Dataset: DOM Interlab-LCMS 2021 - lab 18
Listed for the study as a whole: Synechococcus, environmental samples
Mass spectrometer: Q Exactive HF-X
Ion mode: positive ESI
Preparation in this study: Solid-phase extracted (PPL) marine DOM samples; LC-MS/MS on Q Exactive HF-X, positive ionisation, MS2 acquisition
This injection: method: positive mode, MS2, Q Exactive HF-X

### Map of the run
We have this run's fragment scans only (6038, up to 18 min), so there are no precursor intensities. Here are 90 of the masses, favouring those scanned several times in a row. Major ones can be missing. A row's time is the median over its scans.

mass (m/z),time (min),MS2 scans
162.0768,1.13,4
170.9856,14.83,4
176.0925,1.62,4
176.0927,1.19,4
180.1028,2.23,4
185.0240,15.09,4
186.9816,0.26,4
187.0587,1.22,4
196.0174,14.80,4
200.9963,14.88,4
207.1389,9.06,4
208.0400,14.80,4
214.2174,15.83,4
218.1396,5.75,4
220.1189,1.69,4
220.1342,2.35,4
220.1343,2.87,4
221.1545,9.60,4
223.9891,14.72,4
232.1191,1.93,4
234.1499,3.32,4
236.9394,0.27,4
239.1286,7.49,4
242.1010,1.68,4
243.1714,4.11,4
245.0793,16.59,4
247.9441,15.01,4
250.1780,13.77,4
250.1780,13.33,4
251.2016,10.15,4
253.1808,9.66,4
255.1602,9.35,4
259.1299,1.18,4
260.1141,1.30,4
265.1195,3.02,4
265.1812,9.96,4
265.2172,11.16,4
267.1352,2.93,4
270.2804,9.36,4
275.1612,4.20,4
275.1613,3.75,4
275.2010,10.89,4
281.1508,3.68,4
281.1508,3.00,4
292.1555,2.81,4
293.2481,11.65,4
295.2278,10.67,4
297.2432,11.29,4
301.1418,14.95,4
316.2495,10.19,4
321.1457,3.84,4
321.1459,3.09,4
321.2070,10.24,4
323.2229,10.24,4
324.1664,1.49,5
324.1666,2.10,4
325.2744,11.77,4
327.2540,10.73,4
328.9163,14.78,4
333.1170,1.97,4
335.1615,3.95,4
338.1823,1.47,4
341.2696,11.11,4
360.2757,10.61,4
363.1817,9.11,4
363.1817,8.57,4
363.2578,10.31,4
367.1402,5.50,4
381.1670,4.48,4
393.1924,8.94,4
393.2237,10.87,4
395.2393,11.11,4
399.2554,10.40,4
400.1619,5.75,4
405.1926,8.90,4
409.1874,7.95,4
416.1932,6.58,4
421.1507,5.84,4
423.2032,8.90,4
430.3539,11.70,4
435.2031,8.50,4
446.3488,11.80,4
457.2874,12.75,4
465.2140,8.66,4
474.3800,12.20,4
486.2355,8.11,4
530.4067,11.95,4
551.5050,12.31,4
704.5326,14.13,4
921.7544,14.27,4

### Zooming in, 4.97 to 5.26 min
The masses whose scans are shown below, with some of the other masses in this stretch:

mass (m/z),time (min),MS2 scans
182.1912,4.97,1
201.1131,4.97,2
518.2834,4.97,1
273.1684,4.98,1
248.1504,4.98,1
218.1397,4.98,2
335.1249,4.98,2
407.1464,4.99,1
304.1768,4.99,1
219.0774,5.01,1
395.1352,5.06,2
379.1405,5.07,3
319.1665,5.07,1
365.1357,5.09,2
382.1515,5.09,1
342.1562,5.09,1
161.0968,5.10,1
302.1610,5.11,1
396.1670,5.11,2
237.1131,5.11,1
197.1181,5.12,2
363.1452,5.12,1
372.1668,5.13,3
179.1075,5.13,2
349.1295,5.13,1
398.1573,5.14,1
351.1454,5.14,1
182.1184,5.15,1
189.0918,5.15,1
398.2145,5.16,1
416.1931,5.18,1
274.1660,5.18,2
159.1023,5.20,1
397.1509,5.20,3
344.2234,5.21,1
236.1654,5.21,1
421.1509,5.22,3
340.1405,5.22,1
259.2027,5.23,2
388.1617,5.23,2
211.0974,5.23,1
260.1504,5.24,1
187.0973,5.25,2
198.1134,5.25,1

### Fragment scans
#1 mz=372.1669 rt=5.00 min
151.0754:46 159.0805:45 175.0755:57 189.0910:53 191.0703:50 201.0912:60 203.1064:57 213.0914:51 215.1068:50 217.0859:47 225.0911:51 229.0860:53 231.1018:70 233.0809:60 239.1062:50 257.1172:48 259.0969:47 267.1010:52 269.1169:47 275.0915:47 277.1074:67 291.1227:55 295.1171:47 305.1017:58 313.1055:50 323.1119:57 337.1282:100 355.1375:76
Ion formula probably C17H26NO8+.
Peak assignments:
  151.0754: C9H11O2+
  159.0805: C11H11O+
  175.0755: C11H11O2+
  189.0910: C12H13O2+
  191.0703: C11H11O3+
  201.0912: C13H13O2+
  203.1064: C13H15O2+
  213.0914: C14H13O2+
  215.1068: C14H15O2+
  225.0911: C15H13O2+
  229.0860: C14H13O3+
  231.1018: C14H15O3+
  239.1062: C16H15O2+
  257.1172: C16H17O3+
  259.0969: C15H15O4+
  275.0915: C15H15O5+
  277.1074: C15H17O5+
  291.1227: C16H19O5+
  295.1171: C15H19O6+
  305.1017: C16H17O6+
  323.1119: C16H19O7+
  337.1282: C17H21O7+
  355.1375: C17H23O8+
Possible structures for C17H22O8 [M+NH4]+ (probability):
  0.13 Fusarenon X, CC(=O)OC1C(O)C2OC3C=C(C)C(=O)C(O)C3(CO)C1(C)C21CO1
  0.87 not listed

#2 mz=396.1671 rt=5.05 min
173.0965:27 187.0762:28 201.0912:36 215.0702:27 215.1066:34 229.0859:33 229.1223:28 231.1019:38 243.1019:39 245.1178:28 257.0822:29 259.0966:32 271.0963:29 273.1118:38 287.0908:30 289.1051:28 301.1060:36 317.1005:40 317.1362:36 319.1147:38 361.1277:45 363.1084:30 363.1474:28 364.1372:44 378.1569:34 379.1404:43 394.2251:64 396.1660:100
Ion formula probably C19H26NO8+.
Peak assignments:
  173.0965: C12H13O+
  187.0762: C12H11O2+
  201.0912: C13H13O2+
  215.0702: C13H11O3+
  215.1066: C14H15O2+
  229.0859: C14H13O3+
  229.1223: C15H17O2+
  231.1019: C14H15O3+
  243.1019: C15H15O3+
  245.1178: C15H17O3+
  259.0966: C15H15O4+
  271.0963: C16H15O4+
  273.1118: C16H17O4+
  287.0908: C16H15O5+
  301.1060: C17H17O5+
  361.1277: C19H21O7+
  378.1569: C19H24NO7+
  379.1404: C19H23O8+
  396.1660: C19H26NO8+ precursor

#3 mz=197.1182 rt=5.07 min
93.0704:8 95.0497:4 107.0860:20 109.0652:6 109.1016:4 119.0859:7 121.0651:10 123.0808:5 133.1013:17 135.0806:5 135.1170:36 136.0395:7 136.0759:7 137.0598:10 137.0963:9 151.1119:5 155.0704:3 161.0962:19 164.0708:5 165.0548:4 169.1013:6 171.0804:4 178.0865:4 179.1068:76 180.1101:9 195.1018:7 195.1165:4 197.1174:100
C11H16O3, [M+H]+: Loliolide or an isomer (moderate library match). CC1(C)CC(O)CC2(C)OC(=O)C=C12. (Organoheterocyclic compounds / Benzofurans).
Peak assignments:
  93.0704: C7H9+
  95.0497: C6H7O+
  107.0860: C8H11+
  109.0652: C7H9O+
  109.1016: C8H13+
  119.0859: C9H11+
  121.0651: C8H9O+
  123.0808: C8H11O+
  133.1013: C10H13+
  135.0806: C9H11O+
  135.1170: C10H15+
  137.0598: C8H9O2+
  137.0963: C9H13O+
  151.1119: C10H15O+
  161.0962: C11H13O+
  179.1068: C11H15O2+
  197.1174: C11H17O3+ precursor

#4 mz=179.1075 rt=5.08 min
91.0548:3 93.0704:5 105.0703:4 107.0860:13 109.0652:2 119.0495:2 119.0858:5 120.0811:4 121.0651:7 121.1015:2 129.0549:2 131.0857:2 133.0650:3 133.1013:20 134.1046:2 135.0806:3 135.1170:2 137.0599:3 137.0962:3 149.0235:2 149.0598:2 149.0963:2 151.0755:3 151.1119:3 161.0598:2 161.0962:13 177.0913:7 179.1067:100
The ion is best explained as C11H15O2+.
Peak assignments:
  91.0548: C7H7+
  93.0704: C7H9+
  105.0703: C8H9+
  107.0860: C8H11+
  109.0652: C7H9O+
  119.0495: C8H7O+
  119.0858: C9H11+
  121.0651: C8H9O+
  121.1015: C9H13+
  131.0857: C10H11+
  133.0650: C9H9O+
  133.1013: C10H13+
  135.0806: C9H11O+
  135.1170: C10H15+
  137.0599: C8H9O2+
  137.0962: C9H13O+
  149.0598: C9H9O2+
  149.0963: C10H13O+
  151.0755: C9H11O2+
  151.1119: C10H15O+
  161.0962: C11H13O+
  179.1067: C11H15O2+ precursor

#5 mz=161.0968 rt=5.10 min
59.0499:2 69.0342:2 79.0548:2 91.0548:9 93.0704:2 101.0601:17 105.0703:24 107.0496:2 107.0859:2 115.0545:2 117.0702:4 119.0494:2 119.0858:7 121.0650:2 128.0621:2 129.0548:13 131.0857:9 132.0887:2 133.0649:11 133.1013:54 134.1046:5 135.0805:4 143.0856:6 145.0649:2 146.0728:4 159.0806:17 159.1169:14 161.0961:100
Composition C11H13O+; not identified further.
Peak assignments:
  79.0548: C6H7+
  91.0548: C7H7+
  93.0704: C7H9+
  105.0703: C8H9+
  107.0496: C7H7O+
  117.0702: C9H9+
  119.0858: C9H11+
  121.0650: C8H9O+
  131.0857: C10H11+
  133.0649: C9H9O+
  133.1013: C10H13+
  135.0805: C9H11O+
  143.0856: C11H11+
  145.0649: C10H9O+
  161.0961: C11H13O+ precursor

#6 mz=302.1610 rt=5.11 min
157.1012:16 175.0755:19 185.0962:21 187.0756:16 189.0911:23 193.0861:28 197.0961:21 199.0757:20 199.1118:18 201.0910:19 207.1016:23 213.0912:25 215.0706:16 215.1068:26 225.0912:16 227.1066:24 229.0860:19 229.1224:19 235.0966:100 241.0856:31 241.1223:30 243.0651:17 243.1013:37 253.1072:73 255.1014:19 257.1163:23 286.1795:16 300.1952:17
C14H24NO6+; most likely C14H20O6 as [M+NH4]+. No structure assigned.
Peak assignments:
  157.1012: C12H13+
  175.0755: C11H11O2+
  185.0962: C13H13O+
  187.0756: C12H11O2+
  189.0911: C12H13O2+
  193.0861: C11H13O3+
  199.0757: C13H11O2+
  201.0910: C13H13O2+
  207.1016: C12H15O3+
  213.0912: C14H13O2+
  235.0966: C13H15O4+
  253.1072: C13H17O5+

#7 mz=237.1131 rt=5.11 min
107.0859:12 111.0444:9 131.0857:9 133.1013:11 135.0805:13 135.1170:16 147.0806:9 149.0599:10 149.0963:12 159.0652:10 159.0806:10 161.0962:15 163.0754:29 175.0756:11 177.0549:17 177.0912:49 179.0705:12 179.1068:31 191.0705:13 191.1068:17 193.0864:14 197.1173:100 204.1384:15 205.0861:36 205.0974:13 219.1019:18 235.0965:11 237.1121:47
C13H17O4+; most likely C13H16O4 as [M+H]+. No structure assigned.
Peak assignments:
  107.0859: C8H11+
  111.0444: C6H7O2+
  131.0857: C10H11+
  133.1013: C10H13+
  135.0805: C9H11O+
  135.1170: C10H15+
  147.0806: C10H11O+
  149.0599: C9H9O2+
  149.0963: C10H13O+
  159.0652: C7H11O4+
  159.0806: C11H11O+
  161.0962: C11H13O+
  163.0754: C10H11O2+
  175.0756: C11H11O2+
  177.0549: C10H9O3+
  177.0912: C11H13O2+
  179.0705: C10H11O3+
  179.1068: C11H15O2+
  191.0705: C11H11O3+
  191.1068: C12H15O2+
  193.0864: C11H13O3+
  205.0861: C12H13O3+
  219.1019: C13H15O3+
  237.1121: C13H17O4+ precursor

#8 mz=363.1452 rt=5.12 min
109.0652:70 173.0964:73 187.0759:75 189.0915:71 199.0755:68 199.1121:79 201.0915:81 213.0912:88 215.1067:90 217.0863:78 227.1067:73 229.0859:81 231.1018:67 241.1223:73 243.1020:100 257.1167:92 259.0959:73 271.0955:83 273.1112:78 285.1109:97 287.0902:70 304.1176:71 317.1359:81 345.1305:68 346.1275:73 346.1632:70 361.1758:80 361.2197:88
C19H23O7+; most likely C19H22O7 as [M+H]+. No structure assigned.
Peak assignments:
  109.0652: C7H9O+
  173.0964: C12H13O+
  187.0759: C12H11O2+
  189.0915: C12H13O2+
  199.0755: C13H11O2+
  199.1121: C14H15O+
  201.0915: C13H13O2+
  213.0912: C14H13O2+
  215.1067: C14H15O2+
  217.0863: C13H13O3+
  227.1067: C15H15O2+
  229.0859: C14H13O3+
  231.1018: C14H15O3+
  241.1223: C16H17O2+
  243.1020: C15H15O3+
  257.1167: C16H17O3+
  259.0959: C15H15O4+
  271.0955: C16H15O4+
  273.1112: C16H17O4+
Possible structures for C19H22O7 [M+H]+ (probability):
  0.14 Nagilactone C, CC(C)c1oc(=O)cc2c1C(O)C1OC(=O)C3(C)C(O)C4OC4C2(C)C13
  0.86 not listed

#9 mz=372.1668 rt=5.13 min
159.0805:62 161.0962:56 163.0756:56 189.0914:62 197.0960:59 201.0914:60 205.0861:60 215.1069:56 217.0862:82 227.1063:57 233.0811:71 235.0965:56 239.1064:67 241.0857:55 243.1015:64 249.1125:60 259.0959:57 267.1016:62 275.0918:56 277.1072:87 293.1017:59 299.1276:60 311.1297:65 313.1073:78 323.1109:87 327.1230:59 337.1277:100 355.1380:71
Ion formula probably C17H26NO8+.
Peak assignments:
  159.0805: C11H11O+
  161.0962: C11H13O+
  163.0756: C10H11O2+
  189.0914: C12H13O2+
  197.0960: C14H13O+
  201.0914: C13H13O2+
  205.0861: C12H13O3+
  215.1069: C14H15O2+
  227.1063: C15H15O2+
  235.0965: C13H15O4+
  239.1064: C16H15O2+
  241.0857: C15H13O3+
  243.1015: C15H15O3+
  249.1125: C14H17O4+
  259.0959: C15H15O4+
  275.0918: C15H15O5+
  277.1072: C15H17O5+
  293.1017: C15H17O6+
  337.1277: C17H21O7+
  355.1380: C17H23O8+
Possible structures for C17H22O8 [M+NH4]+ (probability):
  0.31 Fusarenon X, CC(=O)OC1C(O)C2OC3C=C(C)C(=O)C(O)C3(CO)C1(C)C21CO1
  0.69 not listed

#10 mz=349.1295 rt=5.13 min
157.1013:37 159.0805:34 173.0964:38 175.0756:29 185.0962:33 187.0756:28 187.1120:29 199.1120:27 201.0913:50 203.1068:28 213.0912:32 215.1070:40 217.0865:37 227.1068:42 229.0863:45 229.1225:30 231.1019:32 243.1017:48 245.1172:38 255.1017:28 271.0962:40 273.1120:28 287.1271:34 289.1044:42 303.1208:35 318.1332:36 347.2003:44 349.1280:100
Composition C18H21O7+; not identified further.
Peak assignments:
  157.1013: C12H13+
  159.0805: C11H11O+
  173.0964: C12H13O+
  175.0756: C11H11O2+
  185.0962: C13H13O+
  187.0756: C12H11O2+
  187.1120: C13H15O+
  199.1120: C14H15O+
  201.0913: C13H13O2+
  203.1068: C13H15O2+
  213.0912: C14H13O2+
  215.1070: C14H15O2+
  217.0865: C13H13O3+
  227.1068: C15H15O2+
  229.0863: C14H13O3+
  229.1225: C15H17O2+
  231.1019: C14H15O3+
  243.1017: C15H15O3+
  245.1172: C15H17O3+
  255.1017: C16H15O3+
  271.0962: C16H15O4+
  273.1120: C16H17O4+
  287.1271: C17H19O4+
  349.1280: C18H21O7+ precursor

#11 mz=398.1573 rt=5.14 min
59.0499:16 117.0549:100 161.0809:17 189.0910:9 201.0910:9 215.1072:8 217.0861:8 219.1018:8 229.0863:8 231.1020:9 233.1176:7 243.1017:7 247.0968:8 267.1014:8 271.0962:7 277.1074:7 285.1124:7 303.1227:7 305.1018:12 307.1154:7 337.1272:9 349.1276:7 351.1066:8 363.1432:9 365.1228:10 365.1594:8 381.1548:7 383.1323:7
Fragments with one fitting formula: 117.0549 C5H9O3+, 59.0499 C3H7O+. Ranked ion formulas (unconfirmed): C17H24N3O8+ 0.31; C15H29NO9P+ 0.14. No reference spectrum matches.

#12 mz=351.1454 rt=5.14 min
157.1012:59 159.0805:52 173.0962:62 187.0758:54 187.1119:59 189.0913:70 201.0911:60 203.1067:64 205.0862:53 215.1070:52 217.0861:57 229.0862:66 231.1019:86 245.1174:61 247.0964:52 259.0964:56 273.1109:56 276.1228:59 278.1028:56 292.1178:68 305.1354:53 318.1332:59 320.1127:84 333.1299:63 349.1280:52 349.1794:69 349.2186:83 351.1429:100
Ion formula probably C18H23O7+.
Peak assignments:
  157.1012: C12H13+
  159.0805: C11H11O+
  173.0962: C12H13O+
  187.0758: C12H11O2+
  187.1119: C13H15O+
  189.0913: C12H13O2+
  201.0911: C13H13O2+
  203.1067: C13H15O2+
  205.0862: C12H13O3+
  215.1070: C14H15O2+
  217.0861: C13H13O3+
  229.0862: C14H13O3+
  231.1019: C14H15O3+
  245.1174: C15H17O3+
  247.0964: C14H15O4+
  259.0964: C15H15O4+
  351.1429: C18H23O7+ precursor

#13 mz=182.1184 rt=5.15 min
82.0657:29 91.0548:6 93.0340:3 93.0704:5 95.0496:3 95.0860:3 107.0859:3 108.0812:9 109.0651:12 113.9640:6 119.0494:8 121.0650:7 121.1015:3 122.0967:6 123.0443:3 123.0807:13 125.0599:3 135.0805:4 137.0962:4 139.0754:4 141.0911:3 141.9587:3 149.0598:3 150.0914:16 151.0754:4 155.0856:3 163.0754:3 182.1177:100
Composition C10H16NO2+; not identified further.
Peak assignments:
  82.0657: C5H8N+
  91.0548: C7H7+
  93.0340: C6H5O+
  93.0704: C7H9+
  95.0496: C6H7O+
  95.0860: C7H11+
  107.0859: C8H11+
  108.0812: C7H10N+
  109.0651: C7H9O+
  119.0494: C8H7O+
  121.0650: C8H9O+
  121.1015: C9H13+
  122.0967: C8H12N+
  123.0443: C7H7O2+
  123.0807: C8H11O+
  125.0599: C7H9O2+
  135.0805: C9H11O+
  137.0962: C9H13O+
  139.0754: C8H11O2+
  141.0911: C8H13O2+
  150.0914: C9H12NO+
  151.0754: C9H11O2+
  182.1177: C10H16NO2+ precursor

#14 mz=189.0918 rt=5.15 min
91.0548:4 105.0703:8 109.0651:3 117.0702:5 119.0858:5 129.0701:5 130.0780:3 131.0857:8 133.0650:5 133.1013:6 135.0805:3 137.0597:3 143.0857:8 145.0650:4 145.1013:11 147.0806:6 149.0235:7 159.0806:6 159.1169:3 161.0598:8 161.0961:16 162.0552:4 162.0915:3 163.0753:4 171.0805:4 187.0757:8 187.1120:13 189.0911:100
Composition C12H13O2+; not identified further.
Peak assignments:
  91.0548: C7H7+
  105.0703: C8H9+
  109.0651: C7H9O+
  117.0702: C9H9+
  119.0858: C9H11+
  129.0701: C10H9+
  130.0780: C10H10+•
  131.0857: C10H11+
  133.0650: C9H9O+
  133.1013: C10H13+
  135.0805: C9H11O+
  137.0597: C8H9O2+
  143.0857: C11H11+
  145.0650: C10H9O+
  145.1013: C11H13+
  147.0806: C10H11O+
  159.0806: C11H11O+
  161.0598: C10H9O2+
  161.0961: C11H13O+
  163.0753: C10H11O2+
  171.0805: C12H11O+
  189.0911: C12H13O2+ precursor

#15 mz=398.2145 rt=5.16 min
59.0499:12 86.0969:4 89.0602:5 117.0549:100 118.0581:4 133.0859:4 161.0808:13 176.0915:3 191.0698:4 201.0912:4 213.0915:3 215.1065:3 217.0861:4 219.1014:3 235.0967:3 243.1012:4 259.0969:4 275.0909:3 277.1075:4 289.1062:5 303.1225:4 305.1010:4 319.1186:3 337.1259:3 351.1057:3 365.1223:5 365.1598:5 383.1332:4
Fragments with one fitting formula: 117.0549 C5H9O3+, 89.0602 C4H9O2+, 59.0499 C3H7O+. Ranked ion formulas (unconfirmed): C15H32N3O9+ 0.09. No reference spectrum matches.

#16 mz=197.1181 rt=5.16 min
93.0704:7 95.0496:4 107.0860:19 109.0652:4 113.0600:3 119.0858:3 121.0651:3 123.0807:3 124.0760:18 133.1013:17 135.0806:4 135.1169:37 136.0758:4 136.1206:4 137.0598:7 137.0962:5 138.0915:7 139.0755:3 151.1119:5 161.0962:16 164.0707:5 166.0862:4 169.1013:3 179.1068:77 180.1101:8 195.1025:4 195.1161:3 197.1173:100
C11H16O3, [M+H]+: Loliolide or an isomer (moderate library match). CC1(C)CC(O)CC2(C)OC(=O)C=C12. (Organoheterocyclic compounds > Benzofurans).
Peak assignments:
  93.0704: C7H9+
  95.0496: C6H7O+
  107.0860: C8H11+
  109.0652: C7H9O+
  113.0600: C6H9O2+
  119.0858: C9H11+
  121.0651: C8H9O+
  123.0807: C8H11O+
  133.1013: C10H13+
  135.0806: C9H11O+
  135.1169: C10H15+
  137.0598: C8H9O2+
  137.0962: C9H13O+
  151.1119: C10H15O+
  161.0962: C11H13O+
  179.1068: C11H15O2+
  197.1173: C11H17O3+ precursor

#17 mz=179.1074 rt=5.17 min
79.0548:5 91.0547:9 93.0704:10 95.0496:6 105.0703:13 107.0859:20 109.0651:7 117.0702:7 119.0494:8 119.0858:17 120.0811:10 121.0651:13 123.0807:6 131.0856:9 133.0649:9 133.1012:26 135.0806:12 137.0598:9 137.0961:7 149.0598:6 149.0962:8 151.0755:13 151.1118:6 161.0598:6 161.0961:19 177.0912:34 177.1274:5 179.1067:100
The ion is best explained as C11H15O2+.
Peak assignments:
  79.0548: C6H7+
  91.0547: C7H7+
  93.0704: C7H9+
  95.0496: C6H7O+
  105.0703: C8H9+
  107.0859: C8H11+
  109.0651: C7H9O+
  117.0702: C9H9+
  119.0494: C8H7O+
  119.0858: C9H11+
  121.0651: C8H9O+
  123.0807: C8H11O+
  131.0856: C10H11+
  133.0649: C9H9O+
  133.1012: C10H13+
  135.0806: C9H11O+
  137.0598: C8H9O2+
  137.0961: C9H13O+
  149.0598: C9H9O2+
  149.0962: C10H13O+
  151.0755: C9H11O2+
  151.1118: C10H15O+
  161.0961: C11H13O+
  179.1067: C11H15O2+ precursor

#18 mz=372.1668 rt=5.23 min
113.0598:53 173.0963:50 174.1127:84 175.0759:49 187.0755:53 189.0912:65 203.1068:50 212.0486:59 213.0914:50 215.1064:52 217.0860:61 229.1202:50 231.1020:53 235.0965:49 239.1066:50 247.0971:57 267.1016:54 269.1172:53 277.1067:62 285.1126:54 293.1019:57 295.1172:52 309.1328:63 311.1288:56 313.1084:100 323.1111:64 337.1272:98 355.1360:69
Ion formula probably C17H26NO8+.
Peak assignments:
  113.0598: C6H9O2+
  173.0963: C12H13O+
  174.1127: C8H16NO3+
  175.0759: C11H11O2+
  187.0755: C12H11O2+
  189.0912: C12H13O2+
  203.1068: C13H15O2+
  213.0914: C14H13O2+
  215.1064: C14H15O2+
  231.1020: C14H15O3+
  235.0965: C13H15O4+
  239.1066: C16H15O2+
  247.0971: C14H15O4+
  277.1067: C15H17O5+
  293.1019: C15H17O6+
  295.1172: C15H19O6+
  309.1328: C16H21O6+
  337.1272: C17H21O7+

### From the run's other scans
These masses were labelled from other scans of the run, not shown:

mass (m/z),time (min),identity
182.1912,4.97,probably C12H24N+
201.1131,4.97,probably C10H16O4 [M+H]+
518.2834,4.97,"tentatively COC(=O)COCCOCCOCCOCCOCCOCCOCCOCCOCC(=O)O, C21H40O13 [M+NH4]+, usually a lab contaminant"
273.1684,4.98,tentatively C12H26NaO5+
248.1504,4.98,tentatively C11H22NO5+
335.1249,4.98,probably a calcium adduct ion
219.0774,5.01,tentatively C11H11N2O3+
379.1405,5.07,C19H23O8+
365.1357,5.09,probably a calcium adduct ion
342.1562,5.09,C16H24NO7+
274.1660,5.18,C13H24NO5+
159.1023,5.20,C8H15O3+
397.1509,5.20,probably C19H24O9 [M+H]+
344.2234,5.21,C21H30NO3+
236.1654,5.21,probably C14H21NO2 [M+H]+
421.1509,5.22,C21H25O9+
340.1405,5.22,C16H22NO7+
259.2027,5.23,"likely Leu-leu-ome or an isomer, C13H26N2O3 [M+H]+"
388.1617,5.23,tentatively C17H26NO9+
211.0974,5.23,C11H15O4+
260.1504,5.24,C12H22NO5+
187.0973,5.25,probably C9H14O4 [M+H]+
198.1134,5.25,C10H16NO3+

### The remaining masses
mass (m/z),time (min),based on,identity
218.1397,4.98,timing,probably [M+NH4]+ of the molecule that gives 201.1131 (C10H16O4)
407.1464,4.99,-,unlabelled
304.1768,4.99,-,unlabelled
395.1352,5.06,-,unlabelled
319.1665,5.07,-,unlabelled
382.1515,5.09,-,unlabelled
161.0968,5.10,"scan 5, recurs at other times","C11H13O+ (perhaps background, or a peak's tail)"
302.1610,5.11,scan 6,probably C14H20O6 [M+NH4]+
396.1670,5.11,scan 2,tentatively C19H26NO8+
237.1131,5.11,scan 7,probably C13H16O4 [M+H]+
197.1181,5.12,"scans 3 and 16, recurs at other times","tentatively Loliolide or an isomer, C11H16O3 [M+H]+ (perhaps background, or a peak's tail)"
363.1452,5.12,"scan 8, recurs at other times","probably C19H22O7 [M+H]+ (perhaps background, or a peak's tail)"
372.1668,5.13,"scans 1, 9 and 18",tentatively C17H26NO8+
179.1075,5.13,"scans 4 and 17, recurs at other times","C11H15O2+ (perhaps background, or a peak's tail)"
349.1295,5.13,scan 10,C18H21O7+
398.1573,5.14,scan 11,unlabelled
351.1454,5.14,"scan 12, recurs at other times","tentatively C18H23O7+ (perhaps background, or a peak's tail)"
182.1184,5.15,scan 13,C10H16NO2+
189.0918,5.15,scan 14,C12H13O2+
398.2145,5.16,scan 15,unlabelled
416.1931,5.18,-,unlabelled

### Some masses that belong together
- At 4.97 min, 2 masses probably come from one molecule, C10H16O4: 201.1131 [M+H]+ and 218.1397 [M+NH4]+.